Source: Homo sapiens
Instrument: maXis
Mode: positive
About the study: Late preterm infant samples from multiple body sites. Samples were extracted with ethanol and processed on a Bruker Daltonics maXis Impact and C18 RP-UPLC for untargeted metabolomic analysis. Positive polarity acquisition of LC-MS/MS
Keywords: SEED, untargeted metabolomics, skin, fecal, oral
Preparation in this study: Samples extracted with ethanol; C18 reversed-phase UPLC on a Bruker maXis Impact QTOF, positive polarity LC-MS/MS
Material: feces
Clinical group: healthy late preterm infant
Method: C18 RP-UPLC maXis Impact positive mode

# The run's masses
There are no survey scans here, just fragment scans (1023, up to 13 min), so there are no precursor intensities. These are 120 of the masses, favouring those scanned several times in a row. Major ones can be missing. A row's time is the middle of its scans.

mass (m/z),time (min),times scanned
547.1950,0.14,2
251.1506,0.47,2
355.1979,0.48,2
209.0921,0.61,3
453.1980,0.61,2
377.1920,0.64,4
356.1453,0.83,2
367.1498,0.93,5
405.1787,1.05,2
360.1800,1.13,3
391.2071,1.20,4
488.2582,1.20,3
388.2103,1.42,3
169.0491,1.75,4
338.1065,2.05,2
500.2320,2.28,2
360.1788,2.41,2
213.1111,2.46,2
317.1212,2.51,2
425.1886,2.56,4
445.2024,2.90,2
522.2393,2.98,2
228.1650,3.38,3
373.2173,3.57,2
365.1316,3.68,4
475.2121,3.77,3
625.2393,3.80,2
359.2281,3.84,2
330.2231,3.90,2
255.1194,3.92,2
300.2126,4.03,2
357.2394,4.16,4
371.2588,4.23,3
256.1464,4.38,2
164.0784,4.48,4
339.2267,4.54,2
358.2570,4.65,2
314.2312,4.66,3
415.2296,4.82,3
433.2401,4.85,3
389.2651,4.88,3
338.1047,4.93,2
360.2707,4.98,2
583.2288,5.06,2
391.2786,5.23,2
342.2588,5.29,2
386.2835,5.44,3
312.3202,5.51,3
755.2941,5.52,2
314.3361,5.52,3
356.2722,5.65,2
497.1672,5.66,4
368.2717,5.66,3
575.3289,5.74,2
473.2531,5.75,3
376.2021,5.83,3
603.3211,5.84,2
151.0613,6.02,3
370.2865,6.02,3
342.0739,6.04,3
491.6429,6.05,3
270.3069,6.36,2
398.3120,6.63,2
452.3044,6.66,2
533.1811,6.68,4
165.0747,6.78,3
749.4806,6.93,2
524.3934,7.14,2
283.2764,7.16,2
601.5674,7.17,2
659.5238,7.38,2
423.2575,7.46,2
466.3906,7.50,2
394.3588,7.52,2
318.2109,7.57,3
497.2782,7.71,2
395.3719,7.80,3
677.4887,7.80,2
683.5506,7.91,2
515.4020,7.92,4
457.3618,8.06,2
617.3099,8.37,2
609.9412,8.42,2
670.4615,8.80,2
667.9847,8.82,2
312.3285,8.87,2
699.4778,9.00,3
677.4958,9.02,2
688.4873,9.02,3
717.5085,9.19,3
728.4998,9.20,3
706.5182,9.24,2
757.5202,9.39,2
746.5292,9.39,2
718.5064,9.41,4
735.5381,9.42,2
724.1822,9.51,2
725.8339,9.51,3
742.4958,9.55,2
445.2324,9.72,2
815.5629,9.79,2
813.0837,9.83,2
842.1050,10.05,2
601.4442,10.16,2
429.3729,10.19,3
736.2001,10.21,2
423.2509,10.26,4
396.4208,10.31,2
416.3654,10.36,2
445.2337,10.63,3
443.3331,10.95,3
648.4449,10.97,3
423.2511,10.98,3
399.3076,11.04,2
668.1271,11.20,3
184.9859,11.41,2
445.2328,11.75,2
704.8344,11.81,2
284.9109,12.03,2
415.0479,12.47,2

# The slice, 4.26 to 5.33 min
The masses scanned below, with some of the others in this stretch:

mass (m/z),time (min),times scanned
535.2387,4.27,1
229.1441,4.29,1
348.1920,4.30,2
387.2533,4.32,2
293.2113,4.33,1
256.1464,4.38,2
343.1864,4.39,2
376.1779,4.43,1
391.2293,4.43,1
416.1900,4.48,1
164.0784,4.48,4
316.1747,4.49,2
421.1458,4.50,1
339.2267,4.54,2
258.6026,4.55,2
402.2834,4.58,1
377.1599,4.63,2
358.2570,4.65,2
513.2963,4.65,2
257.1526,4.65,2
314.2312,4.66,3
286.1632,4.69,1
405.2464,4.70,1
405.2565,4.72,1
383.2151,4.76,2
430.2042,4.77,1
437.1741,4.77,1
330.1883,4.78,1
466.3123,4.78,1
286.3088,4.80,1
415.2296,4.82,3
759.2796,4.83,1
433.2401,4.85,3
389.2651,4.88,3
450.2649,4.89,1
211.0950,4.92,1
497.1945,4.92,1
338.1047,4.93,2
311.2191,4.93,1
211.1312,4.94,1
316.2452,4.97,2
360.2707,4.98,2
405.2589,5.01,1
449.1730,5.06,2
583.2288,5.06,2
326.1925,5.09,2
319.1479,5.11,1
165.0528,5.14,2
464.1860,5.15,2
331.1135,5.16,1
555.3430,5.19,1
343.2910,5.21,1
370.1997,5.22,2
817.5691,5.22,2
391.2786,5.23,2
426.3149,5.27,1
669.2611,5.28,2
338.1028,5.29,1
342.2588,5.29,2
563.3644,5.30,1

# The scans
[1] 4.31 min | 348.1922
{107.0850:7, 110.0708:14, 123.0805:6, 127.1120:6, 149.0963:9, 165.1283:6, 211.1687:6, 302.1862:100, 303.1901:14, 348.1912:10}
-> Ion C18H26N3O4+, likely [M+H]+ of C18H25N3O4; structure open. Class: Carboxylic acids and derivatives.
Peak formulas, by exact mass: 107.0850 C8H11+; 110.0708 C5H8N3+; 123.0805 C8H11O+; 127.1120 C8H15O+; 149.0963 C10H13O+; 165.1283 C11H17O+; 211.1687 C13H23O2+; 302.1862 C17H24N3O2+ loss of CH2O2; 348.1912 C18H26N3O4+ (precursor)

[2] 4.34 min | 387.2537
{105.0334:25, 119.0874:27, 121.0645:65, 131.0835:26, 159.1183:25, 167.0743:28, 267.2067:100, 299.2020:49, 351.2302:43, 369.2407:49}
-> Neutral losses: H2O to 369.2407, 2 H2O to 351.2302.

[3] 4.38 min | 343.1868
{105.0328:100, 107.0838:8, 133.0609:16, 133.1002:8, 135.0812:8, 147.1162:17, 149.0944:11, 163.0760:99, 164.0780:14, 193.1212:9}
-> Ranked ion formulas (unconfirmed): C16H27N2O6+ 0.21.

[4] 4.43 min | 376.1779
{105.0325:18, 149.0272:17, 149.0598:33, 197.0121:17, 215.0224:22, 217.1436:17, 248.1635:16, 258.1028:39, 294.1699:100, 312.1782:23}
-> Ranked ion formulas (unconfirmed): C17H30NO6S+ 0.23.

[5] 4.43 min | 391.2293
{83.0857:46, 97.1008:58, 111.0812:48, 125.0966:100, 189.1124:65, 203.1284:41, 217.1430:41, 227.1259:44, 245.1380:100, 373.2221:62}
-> Ion formula probably C19H35O8+.
Peak formulas, by exact mass: 83.0857 C6H11+; 97.1008 C7H13+; 111.0812 C7H11O+; 125.0966 C8H13O+; 189.1124 C9H17O4+; 203.1284 C10H19O4+; 217.1430 C11H21O4+; 227.1259 C12H19O4+; 245.1380 C12H21O5+; 373.2221 C19H33O7+ loss of H2O

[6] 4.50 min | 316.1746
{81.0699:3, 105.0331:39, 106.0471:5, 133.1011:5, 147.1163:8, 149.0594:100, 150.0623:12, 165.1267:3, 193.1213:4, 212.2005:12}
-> [M+NH4]+ of C15H22O6, probably 2-[2-[2-(2-hydroxyethoxy)ethoxy]ethoxy]ethyl benzoate, O=C(OCCOCCOCCOCCO)c1ccccc1. Class: Benzene and substituted derivatives.
Peak formulas, by exact mass: 105.0331 C7H5O+ benzoyl; 133.1011 C10H13+; 147.1163 C11H15+; 149.0594 C9H9O2+; 193.1213 C12H17O2+
Candidates for C15H22O6 [M+NH4]+, with the chance of each: 76% 2-[2-[2-(2-hydroxyethoxy)ethoxy]ethoxy]ethyl benzoate, O=C(OCCOCCOCCOCCO)c1ccccc1; 24% something else

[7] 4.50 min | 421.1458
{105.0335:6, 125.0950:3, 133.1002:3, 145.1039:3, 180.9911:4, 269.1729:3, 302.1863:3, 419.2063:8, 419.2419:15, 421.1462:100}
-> Ion formula probably C19H26NaO9+. A better scan would help confirm this.
Peak formulas, by exact mass: 105.0335 C7H5O+; 421.1462 C19H26NaO9+ (precursor)

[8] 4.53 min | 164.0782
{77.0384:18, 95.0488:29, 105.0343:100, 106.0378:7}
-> Ion formula C10H11O2+; adduct and structure open. The selected precursor is its M+1 isotope peak.

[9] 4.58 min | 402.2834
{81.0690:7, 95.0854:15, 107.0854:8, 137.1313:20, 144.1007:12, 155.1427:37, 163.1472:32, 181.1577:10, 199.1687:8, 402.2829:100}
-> Ion C21H40NO6+, likely [M+H]+ of C21H39NO6; structure open.
Peak formulas, by exact mass: 81.0690 C6H9+; 95.0854 C7H11+; 107.0854 C8H11+; 137.1313 C10H17+; 144.1007 C7H14NO2+; 155.1427 C10H19O+; 163.1472 C12H19+; 181.1577 C12H21O+; 199.1687 C12H23O2+; 402.2829 C21H40NO6+ (precursor)

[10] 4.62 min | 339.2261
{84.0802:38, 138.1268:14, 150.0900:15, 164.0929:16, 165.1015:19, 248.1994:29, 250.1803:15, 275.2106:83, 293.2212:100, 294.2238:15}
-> Ion C18H31N2O4+, likely [M+H]+ of C18H30N2O4; structure open.
Peak formulas, by exact mass: 84.0802 C5H10N+; 138.1268 C9H16N+; 150.0900 C9H12NO+; 164.0929 C6H14NO4+; 165.1015 C9H13N2O+; 248.1994 C16H26NO+ loss of C2H5NO3; 250.1803 C15H24NO2+ loss of C3H7NO2; 275.2106 C17H27N2O+ loss of CH2O2 + H2O; 293.2212 C17H29N2O2+ loss of CH2O2

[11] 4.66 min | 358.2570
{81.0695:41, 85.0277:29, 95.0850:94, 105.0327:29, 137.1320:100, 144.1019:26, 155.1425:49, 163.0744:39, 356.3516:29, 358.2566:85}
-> Ion C19H36NO5+, likely [M+H]+ of C19H35NO5; structure open.
Peak formulas, by exact mass: 81.0695 C6H9+; 85.0277 C4H5O2+; 95.0850 C7H11+; 105.0327 C7H5O+; 137.1320 C10H17+; 144.1019 C7H14NO2+; 155.1425 C10H19O+; 163.0744 C10H11O2+; 358.2566 C19H36NO5+ (precursor)

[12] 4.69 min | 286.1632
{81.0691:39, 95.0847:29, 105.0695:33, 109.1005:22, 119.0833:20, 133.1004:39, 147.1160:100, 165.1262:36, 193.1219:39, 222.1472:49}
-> Tentatively the lipid FA 12:2;O2 amide of glycine (C14H23NO5, [M+H]+).
Peak formulas, by exact mass: 81.0691 C6H9+; 95.0847 C7H11+; 105.0695 C8H9+; 109.1005 C8H13+; 133.1004 C10H13+; 147.1160 C11H15+; 165.1262 C11H17O+; 193.1219 C12H17O2+ loss of C2H7NO3; 222.1472 C13H20NO2+ loss of CH2O2 + H2O

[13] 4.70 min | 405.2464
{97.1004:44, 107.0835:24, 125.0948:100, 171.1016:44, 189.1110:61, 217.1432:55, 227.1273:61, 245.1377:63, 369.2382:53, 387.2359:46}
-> Ion formula probably C20H37O8+.
Peak formulas, by exact mass: 97.1004 C7H13+; 107.0835 C8H11+; 125.0948 C8H13O+; 171.1016 C9H15O3+; 189.1110 C9H17O4+; 217.1432 C11H21O4+; 227.1273 C12H19O4+; 245.1377 C12H21O5+; 387.2359 C20H35O7+ loss of H2O

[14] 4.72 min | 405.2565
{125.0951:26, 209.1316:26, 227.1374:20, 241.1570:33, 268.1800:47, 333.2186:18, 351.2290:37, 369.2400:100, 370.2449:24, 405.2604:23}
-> Ranked ion formulas (unconfirmed): C19H37N2O7+ 0.12.

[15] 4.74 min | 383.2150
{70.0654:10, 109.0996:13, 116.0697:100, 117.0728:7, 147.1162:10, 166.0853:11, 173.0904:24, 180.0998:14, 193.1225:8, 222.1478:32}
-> Ion C19H31N2O6+, likely [M+H]+ of C19H30N2O6; structure open. Class: Carboxylic acids and derivatives. A better scan would help confirm this.
Peak formulas, by exact mass: 70.0654 C4H8N+; 109.0996 C8H13+; 116.0697 C5H10NO2+; 147.1162 C11H15+; 166.0853 C9H12NO2+; 173.0904 C7H13N2O3+; 180.0998 C10H14NO2+; 193.1225 C12H17O2+; 222.1478 C13H20NO2+

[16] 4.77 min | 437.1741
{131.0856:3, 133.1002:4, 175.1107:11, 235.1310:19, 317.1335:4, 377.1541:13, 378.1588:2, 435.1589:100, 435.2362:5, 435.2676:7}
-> Ion C20H30NaO9+, likely [M+Na]+ of C20H30O9; structure open.

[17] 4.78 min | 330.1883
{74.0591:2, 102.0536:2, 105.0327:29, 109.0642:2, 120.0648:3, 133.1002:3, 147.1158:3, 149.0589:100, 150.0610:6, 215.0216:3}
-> Tentatively 2-[2-[2-(2-methoxyethoxy)ethoxy]ethoxy]ethyl benzoate, COCCOCCOCCOCCOC(=O)c1ccccc1 (C16H24O6, [M+NH4]+).
Peak formulas, by exact mass: 105.0327 C7H5O+; 149.0589 C9H9O2+
Candidates for C16H24O6 [M+NH4]+, with the chance of each: 61% 2-[2-[2-(2-methoxyethoxy)ethoxy]ethoxy]ethyl benzoate, COCCOCCOCCOCCOC(=O)c1ccccc1; 39% something else

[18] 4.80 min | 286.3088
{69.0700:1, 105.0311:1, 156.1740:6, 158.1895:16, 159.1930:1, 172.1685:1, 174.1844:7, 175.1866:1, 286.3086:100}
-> Ranked ion formulas (unconfirmed): C18H40NO+ 0.44. Low-mass fragments fit 174.1844 C10H24NO+, 158.1895 C10H24N+, 156.1740 C10H22N+, 69.0700 C5H9+.

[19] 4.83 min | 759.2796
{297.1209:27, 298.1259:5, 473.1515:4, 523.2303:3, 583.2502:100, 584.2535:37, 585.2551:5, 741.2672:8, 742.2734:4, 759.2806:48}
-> Ion C39H43N4O12+, likely [M+H]+ of C39H42N4O12; structure open.

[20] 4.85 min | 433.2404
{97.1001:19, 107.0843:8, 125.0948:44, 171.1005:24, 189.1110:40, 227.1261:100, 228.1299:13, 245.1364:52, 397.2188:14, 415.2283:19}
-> Ion formula probably C21H37O9+.
Peak formulas, by exact mass: 97.1001 C7H13+; 107.0843 C8H11+; 125.0948 C8H13O+; 171.1005 C9H15O3+; 189.1110 C9H17O4+; 227.1261 C12H19O4+; 245.1364 C12H21O5+; 397.2188 C21H33O7+ loss of 2 H2O; 415.2283 C21H35O8+ loss of H2O

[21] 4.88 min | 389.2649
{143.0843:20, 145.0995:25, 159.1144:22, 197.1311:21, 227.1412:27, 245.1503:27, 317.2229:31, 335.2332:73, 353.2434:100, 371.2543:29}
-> Tentatively 7-Ketodeoxycholic acid, CC(CCC(=O)O)C1CCC2C3C(=O)CC4CC(O)CCC4(C)C3CC(O)C12C (C24H38O5, [M+H-H2O]+). Class: Steroids and steroid derivatives.
Peak formulas, by exact mass: 143.0843 C11H11+; 145.0995 C11H13+; 197.1311 C15H17+; 227.1412 C16H19O+; 245.1503 C16H21O2+; 317.2229 C24H29+; 335.2332 C24H31O+ loss of 3 H2O; 353.2434 C24H33O2+ loss of 2 H2O; 371.2543 C24H35O3+ loss of H2O
Candidates, with the chance of each: 52% 7-Ketodeoxycholic acid, CC(CCC(=O)O)C1CCC2C3C(=O)CC4CC(O)CCC4(C)C3CC(O)C12C as [M+H-H2O]+; 4% CC(CCC(=O)O)C1CCC2C3=CCC4CC(O)CCC4(C)C3=CC(O)C21C as [M+H]+; 44% something else

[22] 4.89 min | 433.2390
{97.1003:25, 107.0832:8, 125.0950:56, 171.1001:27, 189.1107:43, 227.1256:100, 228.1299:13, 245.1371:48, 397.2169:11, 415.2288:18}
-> Ion formula probably C21H37O9+.
Peak formulas, by exact mass: 97.1003 C7H13+; 125.0950 C8H13O+; 171.1001 C9H15O3+; 189.1107 C9H17O4+; 227.1256 C12H19O4+; 245.1371 C12H21O5+; 397.2169 C21H33O7+ loss of 2 H2O; 415.2288 C21H35O8+ loss of H2O

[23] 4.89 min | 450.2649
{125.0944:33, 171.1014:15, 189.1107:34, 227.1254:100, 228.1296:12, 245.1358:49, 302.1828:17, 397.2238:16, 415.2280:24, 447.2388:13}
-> Ion formula probably C21H40NO9+.
Peak formulas, by exact mass: 125.0944 C8H13O+; 171.1014 C9H15O3+; 189.1107 C9H17O4+; 227.1254 C12H19O4+; 245.1358 C12H21O5+; 397.2238 C21H33O7+ loss of 2 H2O + NH3; 415.2280 C21H35O8+ loss of H2O + NH3

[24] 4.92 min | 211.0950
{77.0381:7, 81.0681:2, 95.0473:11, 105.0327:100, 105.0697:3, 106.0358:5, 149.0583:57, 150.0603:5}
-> [M+H]+ of C11H14O4, probably 2-(2-Hydroxyethoxy)ethyl benzoate, O=C(OCCOCCO)c1ccccc1. Class: Benzene and substituted derivatives.
Peak formulas, by exact mass: 77.0381 C6H5+ phenyl; 95.0473 C6H7O+; 105.0327 C7H5O+ benzoyl; 149.0583 C9H9O2+ loss of C2H6O2
Candidates for C11H14O4 [M+H]+, with the chance of each: 75% 2-(2-Hydroxyethoxy)ethyl benzoate, O=C(OCCOCCO)c1ccccc1; 25% something else

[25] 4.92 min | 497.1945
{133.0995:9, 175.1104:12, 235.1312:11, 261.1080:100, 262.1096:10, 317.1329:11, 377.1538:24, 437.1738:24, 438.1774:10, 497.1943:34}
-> Reads as metal adduct ion.

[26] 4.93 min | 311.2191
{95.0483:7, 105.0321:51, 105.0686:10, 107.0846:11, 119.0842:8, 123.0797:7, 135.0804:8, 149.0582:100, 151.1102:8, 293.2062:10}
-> Ion C18H31O4+, likely [M+H]+ of C18H30O4; structure open.
Peak formulas, by exact mass: 95.0483 C6H7O+; 105.0321 C7H5O+; 105.0686 C8H9+; 107.0846 C8H11+; 119.0842 C9H11+; 123.0797 C8H11O+; 135.0804 C9H11O+; 149.0582 C9H9O2+; 151.1102 C10H15O+

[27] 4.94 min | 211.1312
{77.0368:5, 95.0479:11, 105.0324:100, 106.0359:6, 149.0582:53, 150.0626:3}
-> Ion C12H19O3+, likely [M+H]+ of C12H18O3; structure open. A better scan would help confirm this.
Peak formulas, by exact mass: 77.0368 C6H5+; 95.0479 C6H7O+; 105.0324 C7H5O+; 149.0582 C9H9O2+

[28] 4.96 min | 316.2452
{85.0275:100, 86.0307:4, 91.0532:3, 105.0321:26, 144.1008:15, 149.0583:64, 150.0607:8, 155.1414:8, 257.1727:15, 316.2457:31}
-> Ion formula C17H34NO4+; adduct and structure open. Class: Fatty Acyls. A better scan would help confirm this.
Peak formulas, by exact mass: 85.0275 C4H5O2+; 105.0321 C7H5O+; 144.1008 C7H14NO2+; 149.0583 C9H9O2+; 155.1414 C10H19O+; 257.1727 C14H25O4+ loss of C3H9N; 316.2457 C17H34NO4+ (precursor)

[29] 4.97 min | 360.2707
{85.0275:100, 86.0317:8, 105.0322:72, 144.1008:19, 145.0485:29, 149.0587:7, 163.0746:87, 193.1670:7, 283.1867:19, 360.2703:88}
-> Ion C19H38NO5+, likely [M+H]+ of C19H37NO5; structure open. A better scan would help confirm this.
Peak formulas, by exact mass: 85.0275 C4H5O2+; 105.0322 C7H5O+; 144.1008 C7H14NO2+; 145.0485 C6H9O4+; 149.0587 C9H9O2+; 163.0746 C10H11O2+; 283.1867 C16H27O4+; 360.2703 C19H38NO5+ (precursor)

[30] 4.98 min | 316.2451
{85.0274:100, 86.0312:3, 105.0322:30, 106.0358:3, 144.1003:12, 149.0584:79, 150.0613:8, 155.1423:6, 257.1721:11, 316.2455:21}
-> Ion formula C17H34NO4+; adduct and structure open. Class: Fatty Acyls. A better scan would help confirm this.
Peak formulas, by exact mass: 85.0274 C4H5O2+; 105.0322 C7H5O+; 144.1003 C7H14NO2+; 149.0584 C9H9O2+; 155.1423 C10H19O+; 257.1721 C14H25O4+ loss of C3H9N; 316.2455 C17H34NO4+ (precursor)

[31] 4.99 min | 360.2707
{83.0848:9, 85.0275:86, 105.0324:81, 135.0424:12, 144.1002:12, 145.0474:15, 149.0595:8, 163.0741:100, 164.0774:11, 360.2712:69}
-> Ion C19H38NO5+, likely [M+H]+ of C19H37NO5; structure open.
Peak formulas, by exact mass: 83.0848 C6H11+; 85.0275 C4H5O2+; 105.0324 C7H5O+; 135.0424 C8H7O2+; 144.1002 C7H14NO2+; 145.0474 C6H9O4+; 149.0595 C9H9O2+; 163.0741 C10H11O2+; 360.2712 C19H38NO5+ (precursor)

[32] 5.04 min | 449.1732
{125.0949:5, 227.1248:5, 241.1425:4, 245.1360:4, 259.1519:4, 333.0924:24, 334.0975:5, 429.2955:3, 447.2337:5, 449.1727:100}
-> Ion formula probably C21H30NaO9+. A better scan would help confirm this.
Peak formulas, by exact mass: 333.0924 C15H18NaO7+; 449.1727 C21H30NaO9+ (precursor)

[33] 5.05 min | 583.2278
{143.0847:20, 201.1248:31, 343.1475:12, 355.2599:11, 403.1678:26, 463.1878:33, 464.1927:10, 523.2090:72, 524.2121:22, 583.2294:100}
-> Neutral losses: C2H4O2 to 523.2090, C6H12O6 to 403.1678.

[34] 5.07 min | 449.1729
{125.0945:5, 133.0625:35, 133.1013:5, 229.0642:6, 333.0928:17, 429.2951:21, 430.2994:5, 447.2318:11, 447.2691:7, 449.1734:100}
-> Ion formula probably C21H30NaO9+. A better scan would help confirm this.
Peak formulas, by exact mass: 133.0625 C7H10NaO+; 133.1013 C10H13+; 333.0928 C15H18NaO7+; 449.1734 C21H30NaO9+ (precursor)

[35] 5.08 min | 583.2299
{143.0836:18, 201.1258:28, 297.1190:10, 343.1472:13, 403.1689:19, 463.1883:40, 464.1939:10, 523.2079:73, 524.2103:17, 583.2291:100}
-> Ion formula probably C26H40NaO13+.
Peak formulas, by exact mass: 297.1190 C11H21O9+; 343.1472 C18H24NaO5+; 403.1689 C20H28NaO7+; 463.1883 C22H32NaO9+; 523.2079 C24H36NaO11+ loss of C2H4O2; 583.2291 C26H40NaO13+ (precursor)

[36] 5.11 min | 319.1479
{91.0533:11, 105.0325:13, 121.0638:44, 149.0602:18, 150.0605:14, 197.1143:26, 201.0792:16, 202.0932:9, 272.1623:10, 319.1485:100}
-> Ion C16H24NaO5+, likely [M+Na]+ of C16H24O5; structure open. Class: Benzene and substituted derivatives. A better scan would help confirm this.
Peak formulas, by exact mass: 149.0602 C9H9O2+; 197.1143 C9H18NaO3+; 319.1485 C16H24NaO5+ (precursor)
Candidates for C16H24O5 [M+Na]+, with the chance of each: 11% 2-[2-(2-propoxyethoxy)ethoxy]ethyl benzoate, CCCOCCOCCOCCOC(=O)c1ccccc1 (in silico); 10% 2-[2-(2-propan-2-yloxyethoxy)ethoxy]ethyl benzoate, CC(C)OCCOCCOCCOC(=O)c1ccccc1; 79% something else

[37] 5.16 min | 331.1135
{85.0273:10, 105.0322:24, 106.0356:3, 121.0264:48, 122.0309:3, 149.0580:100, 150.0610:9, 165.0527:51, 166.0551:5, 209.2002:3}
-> Ion C18H19O6+, likely [M+H]+ of C18H18O6; structure open. Class: Benzene and substituted derivatives.
Peak formulas, by exact mass: 85.0273 C4H5O2+; 105.0322 C7H5O+; 121.0264 C7H5O2+; 149.0580 C9H9O2+; 165.0527 C9H9O3+
Candidates for C18H18O6 [M+H]+, with the chance of each: 16% O=C(OCCOCCOC(=O)c1ccc(O)cc1)c1ccccc1 (in silico); 3% O=C(OCCOCCOC(=O)c1ccccc1O)c1ccccc1 (in silico); 81% something else

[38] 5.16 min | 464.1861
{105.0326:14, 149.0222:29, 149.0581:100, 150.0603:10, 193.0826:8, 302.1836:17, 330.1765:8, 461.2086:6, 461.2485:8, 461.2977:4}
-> Ion C23H30NO9+, likely [M+NH4]+ of C23H26O9; structure open. Class: Benzene and substituted derivatives. A better scan would help confirm this.
Peak formulas, by exact mass: 105.0326 C7H5O+; 149.0222 C8H5O3+; 149.0581 C9H9O2+
Candidates for C23H26O9 [M+NH4]+, with the chance of each: 7% O=C(OCCOCCOC(=O)c1ccccc1C(=O)OCCOCCO)c1ccccc1 (in silico); 6% O=C(OCCOCCOCCOCCOC(=O)c1ccccc1C(=O)O)c1ccccc1 (in silico); 87% something else

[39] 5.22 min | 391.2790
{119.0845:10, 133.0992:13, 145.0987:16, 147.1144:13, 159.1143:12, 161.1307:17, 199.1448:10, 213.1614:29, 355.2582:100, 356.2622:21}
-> Ranked ion formulas (unconfirmed): C19H39N2O6+ 0.49. Neutral losses: 2 H2O to 355.2582.

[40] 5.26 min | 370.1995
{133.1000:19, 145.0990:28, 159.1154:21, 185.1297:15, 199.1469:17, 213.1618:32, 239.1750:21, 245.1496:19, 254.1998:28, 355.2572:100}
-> Unassigned.

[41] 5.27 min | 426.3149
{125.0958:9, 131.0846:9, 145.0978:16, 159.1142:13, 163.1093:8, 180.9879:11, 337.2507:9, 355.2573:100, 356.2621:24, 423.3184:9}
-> Ion formula probably C24H42NO5+. The selected precursor is its M+2 isotope peak.

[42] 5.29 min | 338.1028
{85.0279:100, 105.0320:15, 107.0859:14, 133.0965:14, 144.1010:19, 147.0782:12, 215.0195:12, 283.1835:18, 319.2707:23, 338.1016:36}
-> Low-mass fragments fit 107.0859 C8H11+.

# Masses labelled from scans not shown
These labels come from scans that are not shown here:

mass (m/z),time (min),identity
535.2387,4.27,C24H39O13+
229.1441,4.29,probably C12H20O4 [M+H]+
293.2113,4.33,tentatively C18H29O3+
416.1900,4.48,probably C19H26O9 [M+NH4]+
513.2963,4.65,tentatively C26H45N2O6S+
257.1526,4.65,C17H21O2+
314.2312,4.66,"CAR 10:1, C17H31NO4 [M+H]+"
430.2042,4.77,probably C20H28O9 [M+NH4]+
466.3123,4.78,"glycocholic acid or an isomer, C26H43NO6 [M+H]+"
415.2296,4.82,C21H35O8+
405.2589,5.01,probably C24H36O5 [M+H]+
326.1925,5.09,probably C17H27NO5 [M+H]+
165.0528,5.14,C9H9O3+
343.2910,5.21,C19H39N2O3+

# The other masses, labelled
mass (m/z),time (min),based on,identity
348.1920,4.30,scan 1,probably C18H25N3O4 [M+H]+
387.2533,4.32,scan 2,not assigned
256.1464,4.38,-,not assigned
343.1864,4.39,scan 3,not assigned
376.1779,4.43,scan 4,not assigned
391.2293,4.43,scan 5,tentatively C19H35O8+
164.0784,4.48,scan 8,perhaps an isotope peak of C10H11O2+
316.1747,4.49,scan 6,"likely 2-[2-[2-(2-hydroxyethoxy)ethoxy]ethoxy]ethyl benzoate, C15H22O6 [M+NH4]+, usually a lab contaminant"
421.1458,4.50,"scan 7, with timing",probably [M+Na]+ of the molecule that gives 416.1900 (C19H26O9)
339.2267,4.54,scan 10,probably C18H30N2O4 [M+H]+
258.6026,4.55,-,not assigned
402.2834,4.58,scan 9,probably C21H39NO6 [M+H]+
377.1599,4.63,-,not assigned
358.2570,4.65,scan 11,probably C19H35NO5 [M+H]+
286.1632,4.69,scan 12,"tentatively FA 12:2;O2 amide of glycine, C14H23NO5 [M+H]+"
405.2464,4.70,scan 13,tentatively C20H37O8+
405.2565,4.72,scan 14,not assigned
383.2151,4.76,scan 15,probably C19H30N2O6 [M+H]+
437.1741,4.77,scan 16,probably C20H30O9 [M+Na]+
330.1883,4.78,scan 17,"tentatively 2-[2-[2-(2-methoxyethoxy)ethoxy]ethoxy]ethyl benzoate, C16H24O6 [M+NH4]+, usually a lab contaminant"
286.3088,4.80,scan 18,not assigned
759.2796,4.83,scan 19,probably C39H42N4O12 [M+H]+
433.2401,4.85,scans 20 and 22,tentatively C21H37O9+
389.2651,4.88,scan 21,"tentatively 7-Ketodeoxycholic acid, C24H38O5 [M+H-H2O]+"
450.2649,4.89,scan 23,tentatively C21H40NO9+
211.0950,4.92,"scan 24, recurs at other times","likely 2-(2-Hydroxyethoxy)ethyl benzoate, C11H14O4 [M+H]+, usually a lab contaminant (perhaps background, or a peak's tail)"
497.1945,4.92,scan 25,probably a metal adduct ion
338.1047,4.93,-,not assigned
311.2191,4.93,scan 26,probably C18H30O4 [M+H]+
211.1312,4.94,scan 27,probably C12H18O3 [M+H]+
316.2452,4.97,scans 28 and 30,probably C17H34NO4+
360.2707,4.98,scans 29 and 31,probably C19H37NO5 [M+H]+
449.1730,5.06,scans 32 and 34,tentatively C21H30NaO9+
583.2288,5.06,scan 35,tentatively C26H40NaO13+
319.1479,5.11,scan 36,probably C16H24O5 [M+Na]+
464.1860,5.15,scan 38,probably C23H26O9 [M+NH4]+
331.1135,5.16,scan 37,probably C18H18O6 [M+H]+
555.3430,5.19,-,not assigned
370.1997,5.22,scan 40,not assigned
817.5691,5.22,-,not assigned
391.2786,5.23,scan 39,not assigned
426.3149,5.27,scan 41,perhaps an isotope peak of C24H42NO5+
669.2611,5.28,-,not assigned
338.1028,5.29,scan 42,not assigned
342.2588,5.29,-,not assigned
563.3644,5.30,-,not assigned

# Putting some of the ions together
- At 4.48 min, 2 masses probably come from one molecule, C19H26O9: 416.1900 [M+NH4]+ and 421.1458 [M+Na]+.